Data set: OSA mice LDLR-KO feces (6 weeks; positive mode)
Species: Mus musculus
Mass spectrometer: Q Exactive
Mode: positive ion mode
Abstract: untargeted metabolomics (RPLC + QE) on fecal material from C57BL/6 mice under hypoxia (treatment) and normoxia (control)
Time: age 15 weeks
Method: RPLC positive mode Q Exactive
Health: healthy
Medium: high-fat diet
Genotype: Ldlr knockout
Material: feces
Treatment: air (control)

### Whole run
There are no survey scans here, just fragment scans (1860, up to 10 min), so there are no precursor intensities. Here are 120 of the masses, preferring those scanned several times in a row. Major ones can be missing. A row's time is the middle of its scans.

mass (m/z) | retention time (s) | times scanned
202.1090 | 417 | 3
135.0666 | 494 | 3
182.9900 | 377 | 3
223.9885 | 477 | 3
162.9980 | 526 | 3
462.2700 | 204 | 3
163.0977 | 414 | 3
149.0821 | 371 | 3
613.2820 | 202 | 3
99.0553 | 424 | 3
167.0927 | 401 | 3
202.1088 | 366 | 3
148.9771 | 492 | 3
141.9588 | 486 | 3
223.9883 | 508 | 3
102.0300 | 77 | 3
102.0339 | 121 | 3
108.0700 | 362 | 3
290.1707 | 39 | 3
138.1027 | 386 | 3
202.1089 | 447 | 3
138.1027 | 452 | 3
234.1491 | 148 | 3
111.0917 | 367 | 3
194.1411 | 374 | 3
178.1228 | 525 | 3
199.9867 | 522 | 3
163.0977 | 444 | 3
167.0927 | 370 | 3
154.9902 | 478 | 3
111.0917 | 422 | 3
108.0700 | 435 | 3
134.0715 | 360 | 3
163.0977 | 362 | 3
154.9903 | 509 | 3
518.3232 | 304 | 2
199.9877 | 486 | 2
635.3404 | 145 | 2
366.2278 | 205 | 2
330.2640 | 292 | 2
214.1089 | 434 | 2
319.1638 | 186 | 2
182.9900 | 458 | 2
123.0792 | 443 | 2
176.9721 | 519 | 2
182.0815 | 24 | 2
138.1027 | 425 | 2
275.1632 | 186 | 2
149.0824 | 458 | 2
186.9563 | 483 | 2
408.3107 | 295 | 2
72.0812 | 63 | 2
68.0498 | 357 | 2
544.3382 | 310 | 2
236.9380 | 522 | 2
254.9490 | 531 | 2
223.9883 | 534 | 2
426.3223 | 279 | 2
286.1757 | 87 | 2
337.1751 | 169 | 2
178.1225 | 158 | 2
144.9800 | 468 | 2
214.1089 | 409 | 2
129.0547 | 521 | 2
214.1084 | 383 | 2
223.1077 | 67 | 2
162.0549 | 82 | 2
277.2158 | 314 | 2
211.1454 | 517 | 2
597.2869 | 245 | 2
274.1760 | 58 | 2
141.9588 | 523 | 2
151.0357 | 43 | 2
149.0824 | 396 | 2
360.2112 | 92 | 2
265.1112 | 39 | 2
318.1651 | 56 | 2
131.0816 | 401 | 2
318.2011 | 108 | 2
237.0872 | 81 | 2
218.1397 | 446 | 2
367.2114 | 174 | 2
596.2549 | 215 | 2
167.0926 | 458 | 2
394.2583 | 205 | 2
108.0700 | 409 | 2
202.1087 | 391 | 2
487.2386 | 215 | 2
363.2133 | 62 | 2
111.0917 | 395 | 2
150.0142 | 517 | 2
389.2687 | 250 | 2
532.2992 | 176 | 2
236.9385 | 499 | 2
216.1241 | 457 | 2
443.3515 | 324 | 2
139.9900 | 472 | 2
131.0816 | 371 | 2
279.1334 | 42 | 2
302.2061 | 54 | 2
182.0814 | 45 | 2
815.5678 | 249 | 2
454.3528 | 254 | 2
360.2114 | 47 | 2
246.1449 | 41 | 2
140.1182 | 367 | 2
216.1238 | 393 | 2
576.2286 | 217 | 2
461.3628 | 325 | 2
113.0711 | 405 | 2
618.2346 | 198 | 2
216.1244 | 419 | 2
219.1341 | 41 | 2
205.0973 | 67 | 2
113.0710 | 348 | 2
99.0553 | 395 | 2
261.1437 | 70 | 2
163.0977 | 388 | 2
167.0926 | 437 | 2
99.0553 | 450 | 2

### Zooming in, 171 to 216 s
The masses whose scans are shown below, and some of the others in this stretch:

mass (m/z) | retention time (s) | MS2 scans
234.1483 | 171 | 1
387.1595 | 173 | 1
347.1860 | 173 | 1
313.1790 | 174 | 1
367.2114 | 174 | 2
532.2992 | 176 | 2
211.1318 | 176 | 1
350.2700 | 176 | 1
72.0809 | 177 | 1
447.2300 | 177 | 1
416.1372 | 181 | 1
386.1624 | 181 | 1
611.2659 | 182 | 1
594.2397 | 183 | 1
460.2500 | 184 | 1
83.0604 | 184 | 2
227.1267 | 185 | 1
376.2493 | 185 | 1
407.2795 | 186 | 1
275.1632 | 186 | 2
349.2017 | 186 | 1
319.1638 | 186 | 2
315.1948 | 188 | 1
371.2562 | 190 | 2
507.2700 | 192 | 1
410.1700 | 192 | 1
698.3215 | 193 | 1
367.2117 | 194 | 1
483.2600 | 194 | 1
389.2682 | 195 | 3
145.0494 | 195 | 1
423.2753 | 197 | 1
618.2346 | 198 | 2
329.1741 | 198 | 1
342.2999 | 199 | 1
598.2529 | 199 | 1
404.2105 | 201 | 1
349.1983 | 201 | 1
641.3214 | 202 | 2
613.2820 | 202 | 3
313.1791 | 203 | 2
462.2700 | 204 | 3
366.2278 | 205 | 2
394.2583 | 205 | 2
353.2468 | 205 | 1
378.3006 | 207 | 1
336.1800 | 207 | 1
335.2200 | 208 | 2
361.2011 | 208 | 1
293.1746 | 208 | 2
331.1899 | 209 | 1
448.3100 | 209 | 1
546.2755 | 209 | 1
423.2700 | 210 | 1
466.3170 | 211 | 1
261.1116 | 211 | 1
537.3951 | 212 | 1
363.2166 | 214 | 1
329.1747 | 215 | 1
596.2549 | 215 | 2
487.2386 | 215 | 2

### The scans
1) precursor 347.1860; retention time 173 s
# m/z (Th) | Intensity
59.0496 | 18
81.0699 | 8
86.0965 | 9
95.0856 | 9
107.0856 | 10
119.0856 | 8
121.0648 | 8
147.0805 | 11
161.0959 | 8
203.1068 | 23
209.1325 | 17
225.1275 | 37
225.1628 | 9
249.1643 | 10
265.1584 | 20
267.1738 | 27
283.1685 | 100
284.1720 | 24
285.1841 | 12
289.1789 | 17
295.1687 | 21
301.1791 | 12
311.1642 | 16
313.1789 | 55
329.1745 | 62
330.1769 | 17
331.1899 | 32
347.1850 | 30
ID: Ion formula C20H27O5+; adduct and structure open. Estimated probability 1.00.
Peak formulas, by exact mass: 347.1850 precursor; 329.1745 C20H25O4+; 311.1642 C20H23O3+; 301.1791 C19H25O3+; 289.1789 C18H25O3+; 285.1841 C19H25O2+; 283.1685 C19H23O2+; 267.1738 C19H23O+; 265.1584 C19H21O+; 249.1643 C19H21+; 225.1628 C17H21+; 225.1275 C16H17O+; 209.1325 C16H17+; 203.1068 C13H15O2+; 161.0959 C11H13O+; 147.0805 C10H11O+; 121.0648 C8H9O+; 119.0856 C9H11+; 107.0856 C8H11+; 95.0856 C7H11+; 81.0699 C6H9+; 59.0496 C3H7O+

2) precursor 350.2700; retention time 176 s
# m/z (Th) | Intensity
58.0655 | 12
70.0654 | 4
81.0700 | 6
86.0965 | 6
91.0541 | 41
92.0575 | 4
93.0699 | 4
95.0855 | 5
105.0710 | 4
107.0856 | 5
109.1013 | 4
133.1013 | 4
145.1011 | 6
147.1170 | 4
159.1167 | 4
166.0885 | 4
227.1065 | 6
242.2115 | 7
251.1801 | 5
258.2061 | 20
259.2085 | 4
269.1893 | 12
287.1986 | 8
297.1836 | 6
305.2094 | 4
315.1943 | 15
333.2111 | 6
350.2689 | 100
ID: Ion formula C21H36NO3+; adduct and structure open. Estimated probability 0.92.
Peak formulas, by exact mass: 350.2689 precursor; 305.2094 C19H29O3+; 287.1986 C19H27O2+; 269.1893 C19H25O+; 258.2061 C14H28NO3+; 251.1801 C19H23+; 242.2115 C14H28NO2+; 159.1167 C12H15+; 147.1170 C11H15+; 145.1011 C11H13+; 133.1013 C10H13+; 109.1013 C8H13+; 107.0856 C8H11+; 105.0710 C8H9+; 95.0855 C7H11+; 93.0699 C7H9+; 91.0541 C7H7+; 86.0965 C5H12N+; 81.0700 C6H9+; 70.0654 C4H8N+; 58.0655 C3H8N+

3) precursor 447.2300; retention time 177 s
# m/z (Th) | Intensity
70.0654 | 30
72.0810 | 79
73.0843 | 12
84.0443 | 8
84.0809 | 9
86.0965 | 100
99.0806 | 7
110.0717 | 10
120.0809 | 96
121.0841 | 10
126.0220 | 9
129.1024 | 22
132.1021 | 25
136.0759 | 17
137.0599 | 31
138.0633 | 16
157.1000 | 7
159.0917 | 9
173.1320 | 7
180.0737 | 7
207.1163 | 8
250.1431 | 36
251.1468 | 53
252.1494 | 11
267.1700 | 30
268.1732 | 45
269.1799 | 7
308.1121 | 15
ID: Small ions: 159.0917 C10H11N2+, 120.0809 C8H10N+, 86.0965 C5H12N+, 84.0809 C5H10N+, 84.0443 C4H6NO+, 72.0810 C4H10N+, 70.0654 C4H8N+. Often a marker: 120.0809 (phenylalanine immonium), 86.0965 (leucine or isoleucine immonium), 70.0654 (proline immonium); isomers are possible. Tentative formulas, best first: C19H32N6NaO5+, score 0.29; C24H35N2O4S+, score 0.10. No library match.

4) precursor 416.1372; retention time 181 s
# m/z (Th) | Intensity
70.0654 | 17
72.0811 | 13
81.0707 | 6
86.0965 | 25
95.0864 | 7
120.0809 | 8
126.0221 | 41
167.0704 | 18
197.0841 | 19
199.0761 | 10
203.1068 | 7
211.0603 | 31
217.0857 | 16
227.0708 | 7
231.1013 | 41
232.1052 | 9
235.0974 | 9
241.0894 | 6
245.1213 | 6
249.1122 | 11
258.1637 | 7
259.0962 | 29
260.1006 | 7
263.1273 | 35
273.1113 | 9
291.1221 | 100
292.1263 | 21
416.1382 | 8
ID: Likely formula C18H25NO8S ([M+H]+, ion C18H26NO8S+). Estimated probability 0.78.
Candidates for C18H25NO8S [M+H]+, with the chance of each: COC1=C(OC)C(=O)C(CC=C(C)CCC(=O)NCCS(=O)(=O)O)=C(C)C1=O (in silico), p=0.21; something else, p=0.79
Peak formulas, by exact mass: 416.1382 precursor; 291.1221 C16H19O5+; 273.1113 C16H17O4+; 263.1273 C15H19O4+; 259.0962 C15H15O4+; 249.1122 C14H17O4+; 245.1213 C12H21O3S+; 241.0894 C12H17O3S+; 235.0974 C13H15O4+; 231.1013 C14H15O3+; 227.0708 C14H11O3+; 217.0857 C13H13O3+; 211.0603 C10H11O5+; 203.1068 C13H15O2+; 199.0761 C13H11O2+; 197.0841 C7H17O4S+; 167.0704 C9H11O3+; 126.0221 C2H8NO3S+; 120.0809 C8H10N+; 95.0864 C7H11+; 86.0965 C5H12N+; 81.0707 C6H9+; 72.0811 C4H10N+; 70.0654 C4H8N+

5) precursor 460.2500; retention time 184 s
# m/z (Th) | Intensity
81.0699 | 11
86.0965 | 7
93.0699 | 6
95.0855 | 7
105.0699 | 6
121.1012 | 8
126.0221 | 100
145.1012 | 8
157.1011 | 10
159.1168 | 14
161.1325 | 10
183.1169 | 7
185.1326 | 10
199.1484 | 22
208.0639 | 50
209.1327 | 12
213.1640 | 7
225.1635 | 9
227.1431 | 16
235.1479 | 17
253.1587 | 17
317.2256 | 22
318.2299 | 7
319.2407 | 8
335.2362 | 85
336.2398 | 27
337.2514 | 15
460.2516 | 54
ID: Tentative composition C26H38NO4S+. Estimated probability 0.53.
Peak formulas, by exact mass: 460.2516 precursor; 337.2514 C24H33O+; 335.2362 C24H31O+; 319.2407 C24H31+; 317.2256 C24H29+; 253.1587 C18H21O+; 235.1479 C18H19+; 227.1431 C16H19O+; 225.1635 C17H21+; 213.1640 C16H21+; 209.1327 C16H17+; 208.0639 C7H14NO4S+; 199.1484 C15H19+; 185.1326 C14H17+; 183.1169 C14H15+; 161.1325 C12H17+; 159.1168 C12H15+; 157.1011 C12H13+; 145.1012 C11H13+; 126.0221 C2H8NO3S+; 121.1012 C9H13+; 105.0699 C8H9+; 95.0855 C7H11+; 93.0699 C7H9+; 86.0965 C5H12N+; 81.0699 C6H9+

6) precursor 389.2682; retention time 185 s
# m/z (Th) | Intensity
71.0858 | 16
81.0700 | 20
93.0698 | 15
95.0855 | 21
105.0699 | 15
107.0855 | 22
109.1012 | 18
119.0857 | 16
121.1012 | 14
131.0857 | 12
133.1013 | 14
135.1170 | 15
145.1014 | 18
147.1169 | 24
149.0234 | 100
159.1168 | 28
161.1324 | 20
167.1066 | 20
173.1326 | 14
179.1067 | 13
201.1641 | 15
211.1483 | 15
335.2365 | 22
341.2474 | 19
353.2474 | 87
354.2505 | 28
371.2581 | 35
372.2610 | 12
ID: Ion formula C24H37O4+; adduct and structure open. Estimated probability 1.00.
Peak formulas, by exact mass: 371.2581 C24H35O3+; 353.2474 C24H33O2+; 341.2474 C23H33O2+; 335.2365 C24H31O+; 211.1483 C16H19+; 201.1641 C15H21+; 179.1067 C11H15O2+; 173.1326 C13H17+; 167.1066 C10H15O2+; 161.1324 C12H17+; 159.1168 C12H15+; 149.0234 C8H5O3+; 147.1169 C11H15+; 145.1014 C11H13+; 135.1170 C10H15+; 133.1013 C10H13+; 131.0857 C10H11+; 121.1012 C9H13+; 119.0857 C9H11+; 109.1012 C8H13+; 107.0855 C8H11+; 105.0699 C8H9+; 95.0855 C7H11+; 93.0698 C7H9+; 81.0700 C6H9+; 71.0858 C5H11+

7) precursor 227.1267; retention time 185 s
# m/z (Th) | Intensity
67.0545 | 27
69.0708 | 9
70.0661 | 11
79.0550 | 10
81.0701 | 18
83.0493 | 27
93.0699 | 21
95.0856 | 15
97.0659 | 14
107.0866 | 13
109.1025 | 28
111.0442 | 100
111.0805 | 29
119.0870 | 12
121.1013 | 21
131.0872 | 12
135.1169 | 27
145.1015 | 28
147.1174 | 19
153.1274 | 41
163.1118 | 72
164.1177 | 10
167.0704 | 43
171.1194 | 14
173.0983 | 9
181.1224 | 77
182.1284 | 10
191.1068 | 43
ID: Precursor loses 2 H2O to 191.1068, CH2O2 to 181.1224, CH2O2 + H2O to 163.1118, C2H2O3 to 153.1274. Small ions: 147.1174 C11H15+, 135.1169 C10H15+, 121.1013 C9H13+, 95.0856 C7H11+, 93.0699 C7H9+, 81.0701 C6H9+, 79.0550 C6H7+, 70.0661 C4H8N+, 69.0708 C5H9+, 67.0545 C5H7+. Formula: undetermined. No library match.

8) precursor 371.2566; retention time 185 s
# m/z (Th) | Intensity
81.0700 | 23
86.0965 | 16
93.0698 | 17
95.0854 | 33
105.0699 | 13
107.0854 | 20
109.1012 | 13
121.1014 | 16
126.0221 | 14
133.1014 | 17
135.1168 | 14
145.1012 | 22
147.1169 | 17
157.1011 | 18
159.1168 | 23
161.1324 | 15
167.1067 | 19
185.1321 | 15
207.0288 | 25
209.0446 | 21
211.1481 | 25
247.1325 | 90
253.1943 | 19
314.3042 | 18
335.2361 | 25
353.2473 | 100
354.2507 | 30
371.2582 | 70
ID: Level 4: C24H35O3+.
Peak formulas, by exact mass: 371.2582 precursor; 353.2473 C24H33O2+; 335.2361 C24H31O+; 253.1943 C19H25+; 247.1325 C15H19O3+; 211.1481 C16H19+; 185.1321 C14H17+; 167.1067 C10H15O2+; 161.1324 C12H17+; 159.1168 C12H15+; 157.1011 C12H13+; 147.1169 C11H15+; 145.1012 C11H13+; 135.1168 C10H15+; 133.1014 C10H13+; 121.1014 C9H13+; 109.1012 C8H13+; 107.0854 C8H11+; 105.0699 C8H9+; 95.0854 C7H11+; 93.0698 C7H9+; 81.0700 C6H9+

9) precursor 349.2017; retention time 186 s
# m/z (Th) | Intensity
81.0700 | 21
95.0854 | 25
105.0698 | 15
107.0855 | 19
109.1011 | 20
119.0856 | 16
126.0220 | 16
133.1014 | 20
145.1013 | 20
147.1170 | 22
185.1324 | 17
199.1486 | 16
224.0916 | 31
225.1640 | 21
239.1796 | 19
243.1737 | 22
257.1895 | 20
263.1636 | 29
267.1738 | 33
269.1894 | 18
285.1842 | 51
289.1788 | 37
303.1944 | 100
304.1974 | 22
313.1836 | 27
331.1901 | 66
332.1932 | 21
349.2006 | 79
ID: Likely formula C20H28O5 ([M+H]+, ion C20H29O5+). Estimated probability 0.87.
Peak formulas, by exact mass: 349.2006 precursor; 331.1901 C20H27O4+; 303.1944 C19H27O3+; 289.1788 C18H25O3+; 285.1842 C19H25O2+; 269.1894 C19H25O+; 267.1738 C19H23O+; 263.1636 C16H23O3+; 257.1895 C18H25O+; 243.1737 C17H23O+; 239.1796 C18H23+; 225.1640 C17H21+; 199.1486 C15H19+; 185.1324 C14H17+; 147.1170 C11H15+; 145.1013 C11H13+; 133.1014 C10H13+; 119.0856 C9H11+; 109.1011 C8H13+; 107.0855 C8H11+; 105.0698 C8H9+; 95.0854 C7H11+; 81.0700 C6H9+

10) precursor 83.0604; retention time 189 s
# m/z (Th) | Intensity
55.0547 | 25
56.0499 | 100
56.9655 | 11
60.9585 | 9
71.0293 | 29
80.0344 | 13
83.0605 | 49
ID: Likely formula C4H6N2 ([M+H]+, ion C4H7N2+). Estimated probability 0.95.
Candidates for C4H6N2 [M+H]+, with the chance of each: Fomepizole, Cc1cn[nH]c1, p=0.29; 4-methylimidazole, Cc1cnc[nH]1, p=0.06; something else, p=0.65
Peak formulas, by exact mass: 83.0605 precursor; 56.0499 C3H6N+

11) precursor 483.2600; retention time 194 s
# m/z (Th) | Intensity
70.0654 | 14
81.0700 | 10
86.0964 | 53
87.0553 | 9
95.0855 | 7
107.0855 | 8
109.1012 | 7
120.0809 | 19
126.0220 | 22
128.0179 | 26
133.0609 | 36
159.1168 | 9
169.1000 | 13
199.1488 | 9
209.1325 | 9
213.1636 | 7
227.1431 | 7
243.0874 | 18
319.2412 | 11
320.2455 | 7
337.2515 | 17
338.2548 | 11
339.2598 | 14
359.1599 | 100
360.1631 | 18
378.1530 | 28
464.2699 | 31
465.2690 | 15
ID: Small ions: 159.1168 C12H15+, 120.0809 C8H10N+, 109.1012 C8H13+, 107.0855 C8H11+, 95.0855 C7H11+, 87.0553 C3H7N2O+, 86.0964 C5H12N+, 81.0700 C6H9+, 70.0654 C4H8N+. Often a marker: 120.0809 (phenylalanine immonium), 86.0964 (leucine or isoleucine immonium); isomers are possible. Formula: undetermined. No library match.

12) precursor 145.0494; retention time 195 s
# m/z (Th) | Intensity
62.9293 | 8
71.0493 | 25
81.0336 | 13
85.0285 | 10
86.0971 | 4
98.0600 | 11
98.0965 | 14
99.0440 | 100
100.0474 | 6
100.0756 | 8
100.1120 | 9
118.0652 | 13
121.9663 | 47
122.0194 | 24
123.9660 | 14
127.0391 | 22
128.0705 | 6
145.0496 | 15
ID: Ion formula C6H9O4+; adduct and structure open. Estimated probability 1.00.
Peak formulas, by exact mass: 145.0496 precursor; 127.0391 C6H7O3+; 99.0440 C5H7O2+; 85.0285 C4H5O2+; 81.0336 C5H5O+; 71.0493 C4H7O+

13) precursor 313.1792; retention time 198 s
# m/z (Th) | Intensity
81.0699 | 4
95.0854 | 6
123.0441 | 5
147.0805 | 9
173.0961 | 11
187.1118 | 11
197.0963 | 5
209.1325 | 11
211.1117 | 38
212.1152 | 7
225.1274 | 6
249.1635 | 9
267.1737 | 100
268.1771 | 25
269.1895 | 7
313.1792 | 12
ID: Ion formula C20H25O3+; adduct and structure open. Estimated probability 1.00.
Peak formulas, by exact mass: 313.1792 precursor; 269.1895 C19H25O+; 267.1737 C19H23O+; 249.1635 C19H21+; 225.1274 C16H17O+; 211.1117 C15H15O+; 209.1325 C16H17+; 197.0963 C14H13O+; 187.1118 C13H15O+; 173.0961 C12H13O+; 147.0805 C10H11O+; 123.0441 C7H7O2+; 95.0854 C7H11+; 81.0699 C6H9+

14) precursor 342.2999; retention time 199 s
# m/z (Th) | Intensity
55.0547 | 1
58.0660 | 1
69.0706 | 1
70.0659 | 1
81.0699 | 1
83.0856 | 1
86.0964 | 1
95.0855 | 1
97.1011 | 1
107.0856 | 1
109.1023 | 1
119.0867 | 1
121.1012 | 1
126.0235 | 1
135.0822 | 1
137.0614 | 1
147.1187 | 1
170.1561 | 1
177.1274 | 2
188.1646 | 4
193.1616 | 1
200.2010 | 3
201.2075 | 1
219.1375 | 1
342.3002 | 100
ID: Ion formula C20H40NO3+; adduct and structure open. Estimated probability 0.92.
Peak formulas, by exact mass: 342.3002 precursor; 200.2010 C12H26NO+; 188.1646 C10H22NO2+; 177.1274 C12H17O+; 121.1012 C9H13+; 119.0867 C9H11+; 109.1023 C8H13+; 107.0856 C8H11+; 97.1011 C7H13+; 95.0855 C7H11+; 86.0964 C5H12N+; 83.0856 C6H11+; 81.0699 C6H9+; 70.0659 C4H8N+; 69.0706 C5H9+; 58.0660 C3H8N+; 55.0547 C4H7+

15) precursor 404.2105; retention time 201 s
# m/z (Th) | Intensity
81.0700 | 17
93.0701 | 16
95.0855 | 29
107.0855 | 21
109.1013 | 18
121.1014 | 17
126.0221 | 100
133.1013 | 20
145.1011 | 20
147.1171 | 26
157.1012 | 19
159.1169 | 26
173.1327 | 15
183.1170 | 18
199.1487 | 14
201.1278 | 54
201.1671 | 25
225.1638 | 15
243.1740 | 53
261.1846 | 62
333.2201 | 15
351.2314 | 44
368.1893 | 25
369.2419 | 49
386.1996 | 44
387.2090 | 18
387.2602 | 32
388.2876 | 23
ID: Tentative composition C19H34NO6S+. Estimated probability 0.55.
Peak formulas, by exact mass: 387.2090 C19H33NO5S+•; 386.1996 C19H32NO5S+; 368.1893 C19H30NO4S+; 261.1846 C17H25O2+; 243.1740 C17H23O+; 225.1638 C17H21+; 201.1671 C12H25S+; 201.1278 C14H17O+; 199.1487 C15H19+; 183.1170 C14H15+; 173.1327 C13H17+; 159.1169 C12H15+; 157.1012 C12H13+; 147.1171 C11H15+; 145.1011 C11H13+; 133.1013 C10H13+; 126.0221 C2H8NO3S+; 121.1014 C9H13+; 109.1013 C8H13+; 107.0855 C8H11+; 95.0855 C7H11+; 93.0701 C7H9+; 81.0700 C6H9+

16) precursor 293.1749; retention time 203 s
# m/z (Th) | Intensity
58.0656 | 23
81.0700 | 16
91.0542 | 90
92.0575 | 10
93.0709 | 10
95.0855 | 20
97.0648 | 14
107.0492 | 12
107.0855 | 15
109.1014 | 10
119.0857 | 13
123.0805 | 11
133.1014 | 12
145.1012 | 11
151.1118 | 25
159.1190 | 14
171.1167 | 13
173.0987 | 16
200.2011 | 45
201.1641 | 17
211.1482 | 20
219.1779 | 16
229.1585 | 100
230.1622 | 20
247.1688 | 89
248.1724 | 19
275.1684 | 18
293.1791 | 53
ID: Ion formula C17H25O4+; adduct and structure open. Estimated probability 0.99.
Peak formulas, by exact mass: 247.1688 C16H23O2+; 229.1585 C16H21O+; 211.1482 C16H19+; 201.1641 C15H21+; 171.1167 C13H15+; 151.1118 C10H15O+; 145.1012 C11H13+; 133.1014 C10H13+; 123.0805 C8H11O+; 119.0857 C9H11+; 109.1014 C8H13+; 107.0855 C8H11+; 107.0492 C7H7O+; 97.0648 C6H9O+; 95.0855 C7H11+; 93.0709 C7H9+; 91.0542 C7H7+; 81.0700 C6H9+

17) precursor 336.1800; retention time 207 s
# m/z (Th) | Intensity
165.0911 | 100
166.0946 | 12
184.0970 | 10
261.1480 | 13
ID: Ion formula C18H26NO5+; adduct and structure open. Estimated probability 1.00. Class: Carboxylic acids and derivatives.
Peak formulas, by exact mass: 261.1480 C16H21O3+; 184.0970 C9H14NO3+; 165.0911 C10H13O2+

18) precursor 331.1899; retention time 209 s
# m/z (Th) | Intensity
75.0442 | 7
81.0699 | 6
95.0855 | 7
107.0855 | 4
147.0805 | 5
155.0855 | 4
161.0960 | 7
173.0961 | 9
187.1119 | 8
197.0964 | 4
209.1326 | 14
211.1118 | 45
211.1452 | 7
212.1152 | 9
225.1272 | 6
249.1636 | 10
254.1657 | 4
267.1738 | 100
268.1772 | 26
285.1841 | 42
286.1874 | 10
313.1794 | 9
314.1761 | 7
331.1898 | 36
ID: Ion formula C20H27O4+; adduct and structure open. Estimated probability 1.00. Class: Prenol lipids.
Peak formulas, by exact mass: 331.1898 precursor; 313.1794 C20H25O3+; 285.1841 C19H25O2+; 267.1738 C19H23O+; 249.1636 C19H21+; 225.1272 C16H17O+; 211.1118 C15H15O+; 209.1326 C16H17+; 197.0964 C14H13O+; 187.1119 C13H15O+; 173.0961 C12H13O+; 161.0960 C11H13O+; 155.0855 C12H11+; 147.0805 C10H11O+; 107.0855 C8H11+; 95.0855 C7H11+; 81.0699 C6H9+; 75.0442 C3H7O2+

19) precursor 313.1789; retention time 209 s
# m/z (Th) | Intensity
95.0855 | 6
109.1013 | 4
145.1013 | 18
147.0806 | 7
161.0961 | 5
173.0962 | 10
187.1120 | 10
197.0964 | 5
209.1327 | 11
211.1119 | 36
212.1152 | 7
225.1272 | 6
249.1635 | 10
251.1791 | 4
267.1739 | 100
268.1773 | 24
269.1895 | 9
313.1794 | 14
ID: Ion formula C20H25O3+; adduct and structure open. Estimated probability 1.00.
Peak formulas, by exact mass: 313.1794 precursor; 269.1895 C19H25O+; 267.1739 C19H23O+; 251.1791 C19H23+; 249.1635 C19H21+; 225.1272 C16H17O+; 211.1119 C15H15O+; 209.1327 C16H17+; 197.0964 C14H13O+; 187.1120 C13H15O+; 173.0962 C12H13O+; 161.0961 C11H13O+; 147.0806 C10H11O+; 145.1013 C11H13+; 109.1013 C8H13+; 95.0855 C7H11+

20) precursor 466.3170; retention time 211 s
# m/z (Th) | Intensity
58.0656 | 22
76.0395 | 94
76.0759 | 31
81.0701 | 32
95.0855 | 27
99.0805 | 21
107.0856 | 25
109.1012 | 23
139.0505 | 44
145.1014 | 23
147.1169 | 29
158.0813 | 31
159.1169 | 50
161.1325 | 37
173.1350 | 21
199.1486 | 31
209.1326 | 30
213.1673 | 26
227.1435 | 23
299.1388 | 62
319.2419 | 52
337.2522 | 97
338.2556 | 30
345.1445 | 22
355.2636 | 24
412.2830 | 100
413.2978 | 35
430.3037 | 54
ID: C26H43NO6, [M+H]+: glycocholic acid or an isomer (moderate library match). CC(CCC(=O)NCC(=O)O)C1CCC2C3C(O)CC4CC(O)CCC4(C)C3CC(O)C12C.
Peak formulas, by exact mass: 412.2830 C26H38NO3+; 355.2636 C24H35O2+; 337.2522 C24H33O+; 319.2419 C24H31+; 227.1435 C16H19O+; 209.1326 C16H17+; 199.1486 C15H19+; 161.1325 C12H17+; 159.1169 C12H15+; 158.0813 C7H12NO3+; 147.1169 C11H15+; 145.1014 C11H13+; 109.1012 C8H13+; 107.0856 C8H11+; 95.0855 C7H11+; 81.0701 C6H9+; 76.0395 C2H6NO2+

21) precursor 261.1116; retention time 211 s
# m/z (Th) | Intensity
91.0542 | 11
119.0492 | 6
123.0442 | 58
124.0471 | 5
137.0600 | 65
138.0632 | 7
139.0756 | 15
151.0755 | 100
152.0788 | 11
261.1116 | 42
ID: Ion formula C15H17O4+; adduct and structure open. Estimated probability 1.00. Class: Stilbenes.
Peak formulas, by exact mass: 261.1116 precursor; 151.0755 C9H11O2+; 139.0756 C8H11O2+; 137.0600 C8H9O2+; 123.0442 C7H7O2+; 119.0492 C8H7O+; 91.0542 C7H7+

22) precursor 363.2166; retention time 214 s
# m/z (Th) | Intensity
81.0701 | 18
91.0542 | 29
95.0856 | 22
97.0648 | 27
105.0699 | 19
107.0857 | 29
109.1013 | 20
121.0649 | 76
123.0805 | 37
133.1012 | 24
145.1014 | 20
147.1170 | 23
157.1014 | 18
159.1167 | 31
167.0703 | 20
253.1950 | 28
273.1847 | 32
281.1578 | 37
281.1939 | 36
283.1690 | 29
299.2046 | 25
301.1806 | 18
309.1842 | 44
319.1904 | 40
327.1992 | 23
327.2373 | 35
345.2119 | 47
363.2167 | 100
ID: Likely formula C21H30O5 ([M+H]+, ion C21H31O5+). Estimated probability 0.92. Class: Steroids and steroid derivatives.
Candidates for C21H30O5 [M+H]+, with the chance of each: Hydrocortisone, CC12CCC(=O)C=C1CCC1C2C(O)CC2(C)C1CCC2(O)C(=O)CO, p=0.13; 6-Hydroxycorticosterone, CC12CCC(=O)C=C1C(O)CC1C2C(O)CC2(C)C(C(=O)CO)CCC12, p=0.07; CC12CCC(=O)C=C1CCC1C2C(O)CC2(C=O)C(C(O)CO)CCC12, p=0.06; CC12CCC(=O)C=C1CCC1C2C(O)CC2(C)C(C(=O)C(O)O)CCC12, p=0.05; something else, p=0.69
Peak formulas, by exact mass: 363.2167 precursor; 319.1904 C19H27O4+; 309.1842 C21H25O2+; 301.1806 C19H25O3+; 283.1690 C19H23O2+; 273.1847 C18H25O2+; 253.1950 C19H25+; 167.0703 C9H11O3+; 159.1167 C12H15+; 157.1014 C12H13+; 147.1170 C11H15+; 145.1014 C11H13+; 133.1012 C10H13+; 123.0805 C8H11O+; 121.0649 C8H9O+; 109.1013 C8H13+; 107.0857 C8H11+; 105.0699 C8H9+; 97.0648 C6H9O+; 95.0856 C7H11+; 91.0542 C7H7+; 81.0701 C6H9+

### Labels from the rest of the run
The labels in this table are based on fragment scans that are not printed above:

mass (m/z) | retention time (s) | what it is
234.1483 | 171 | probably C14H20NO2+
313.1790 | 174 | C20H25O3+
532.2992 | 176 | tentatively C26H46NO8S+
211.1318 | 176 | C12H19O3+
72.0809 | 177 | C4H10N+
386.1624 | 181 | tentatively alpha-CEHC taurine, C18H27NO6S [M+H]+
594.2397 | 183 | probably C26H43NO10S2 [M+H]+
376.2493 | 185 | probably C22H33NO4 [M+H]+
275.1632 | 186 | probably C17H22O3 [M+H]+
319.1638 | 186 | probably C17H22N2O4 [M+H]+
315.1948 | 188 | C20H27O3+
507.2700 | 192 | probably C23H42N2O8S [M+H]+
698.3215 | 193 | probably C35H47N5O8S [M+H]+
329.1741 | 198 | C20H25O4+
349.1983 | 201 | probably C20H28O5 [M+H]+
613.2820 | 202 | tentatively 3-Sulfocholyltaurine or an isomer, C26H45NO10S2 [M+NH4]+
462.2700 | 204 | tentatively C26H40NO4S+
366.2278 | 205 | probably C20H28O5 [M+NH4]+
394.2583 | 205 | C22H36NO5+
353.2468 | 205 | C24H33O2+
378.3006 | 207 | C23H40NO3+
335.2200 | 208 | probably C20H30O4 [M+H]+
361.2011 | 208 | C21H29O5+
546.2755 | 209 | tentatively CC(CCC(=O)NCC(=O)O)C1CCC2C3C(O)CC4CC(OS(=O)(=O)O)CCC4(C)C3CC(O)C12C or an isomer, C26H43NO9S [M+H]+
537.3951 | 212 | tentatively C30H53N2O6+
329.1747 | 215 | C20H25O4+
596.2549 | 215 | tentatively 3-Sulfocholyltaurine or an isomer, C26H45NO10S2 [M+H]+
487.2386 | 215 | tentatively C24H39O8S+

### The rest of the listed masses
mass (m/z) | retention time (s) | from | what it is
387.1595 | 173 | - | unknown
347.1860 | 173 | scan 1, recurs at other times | C20H27O5+ (perhaps background, or a peak's tail)
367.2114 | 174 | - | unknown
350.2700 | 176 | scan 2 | C21H36NO3+
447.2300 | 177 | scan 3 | unknown
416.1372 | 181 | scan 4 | probably C18H25NO8S [M+H]+
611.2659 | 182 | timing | probably [M+NH4]+ of the molecule that gives 594.2397 (C26H43NO10S2)
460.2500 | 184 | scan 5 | tentatively C26H38NO4S+
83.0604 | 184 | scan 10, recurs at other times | probably C4H6N2 [M+H]+ (perhaps background, or a peak's tail)
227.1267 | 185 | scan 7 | unknown
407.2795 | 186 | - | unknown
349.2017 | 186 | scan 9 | probably C20H28O5 [M+H]+
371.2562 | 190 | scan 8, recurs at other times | C24H35O3+ (perhaps background, or a peak's tail)
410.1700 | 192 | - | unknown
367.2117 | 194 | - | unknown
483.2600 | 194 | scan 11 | unknown
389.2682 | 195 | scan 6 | C24H37O4+
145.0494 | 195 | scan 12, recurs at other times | C6H9O4+ (perhaps background, or a peak's tail)
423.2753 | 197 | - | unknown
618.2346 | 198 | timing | probably [M+Na]+ of the molecule that gives 613.2820 (tentatively 3-Sulfocholyltaurine or an isomer)
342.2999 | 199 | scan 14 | C20H40NO3+
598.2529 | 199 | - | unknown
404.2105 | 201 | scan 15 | tentatively C19H34NO6S+
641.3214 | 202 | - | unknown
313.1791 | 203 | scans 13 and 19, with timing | probably [M+H-2H2O]+ of the molecule that gives 349.1983 (C20H28O5)
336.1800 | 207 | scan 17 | C18H26NO5+
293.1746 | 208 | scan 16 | C17H25O4+
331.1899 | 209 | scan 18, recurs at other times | C20H27O4+ (perhaps background, or a peak's tail)
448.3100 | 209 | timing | probably [M+H-H2O]+ of the molecule that gives 466.3170 (tentatively glycocholic acid or an isomer)
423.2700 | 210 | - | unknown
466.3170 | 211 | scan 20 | tentatively glycocholic acid or an isomer, C26H43NO6 [M+H]+
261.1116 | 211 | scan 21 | C15H17O4+
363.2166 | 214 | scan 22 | probably C21H30O5 [M+H]+

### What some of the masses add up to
- At 183 s, 2 masses probably come from one molecule, C26H43NO10S2: 594.2397 [M+H]+ and 611.2659 [M+NH4]+.
- At 201 s, 2 masses probably come from one molecule, C20H28O5: 349.1983 [M+H]+ and 313.1791 [M+H-2H2O]+.
- At 202 s, 2 masses probably come from one molecule, tentatively 3-Sulfocholyltaurine or an isomer (C26H45NO10S2): 613.2820 [M+NH4]+ and 618.2346 [M+Na]+.
- At 211 s, 2 masses probably come from one molecule, tentatively glycocholic acid or an isomer (C26H43NO6): 466.3170 [M+H]+ and 448.3100 [M+H-H2O]+.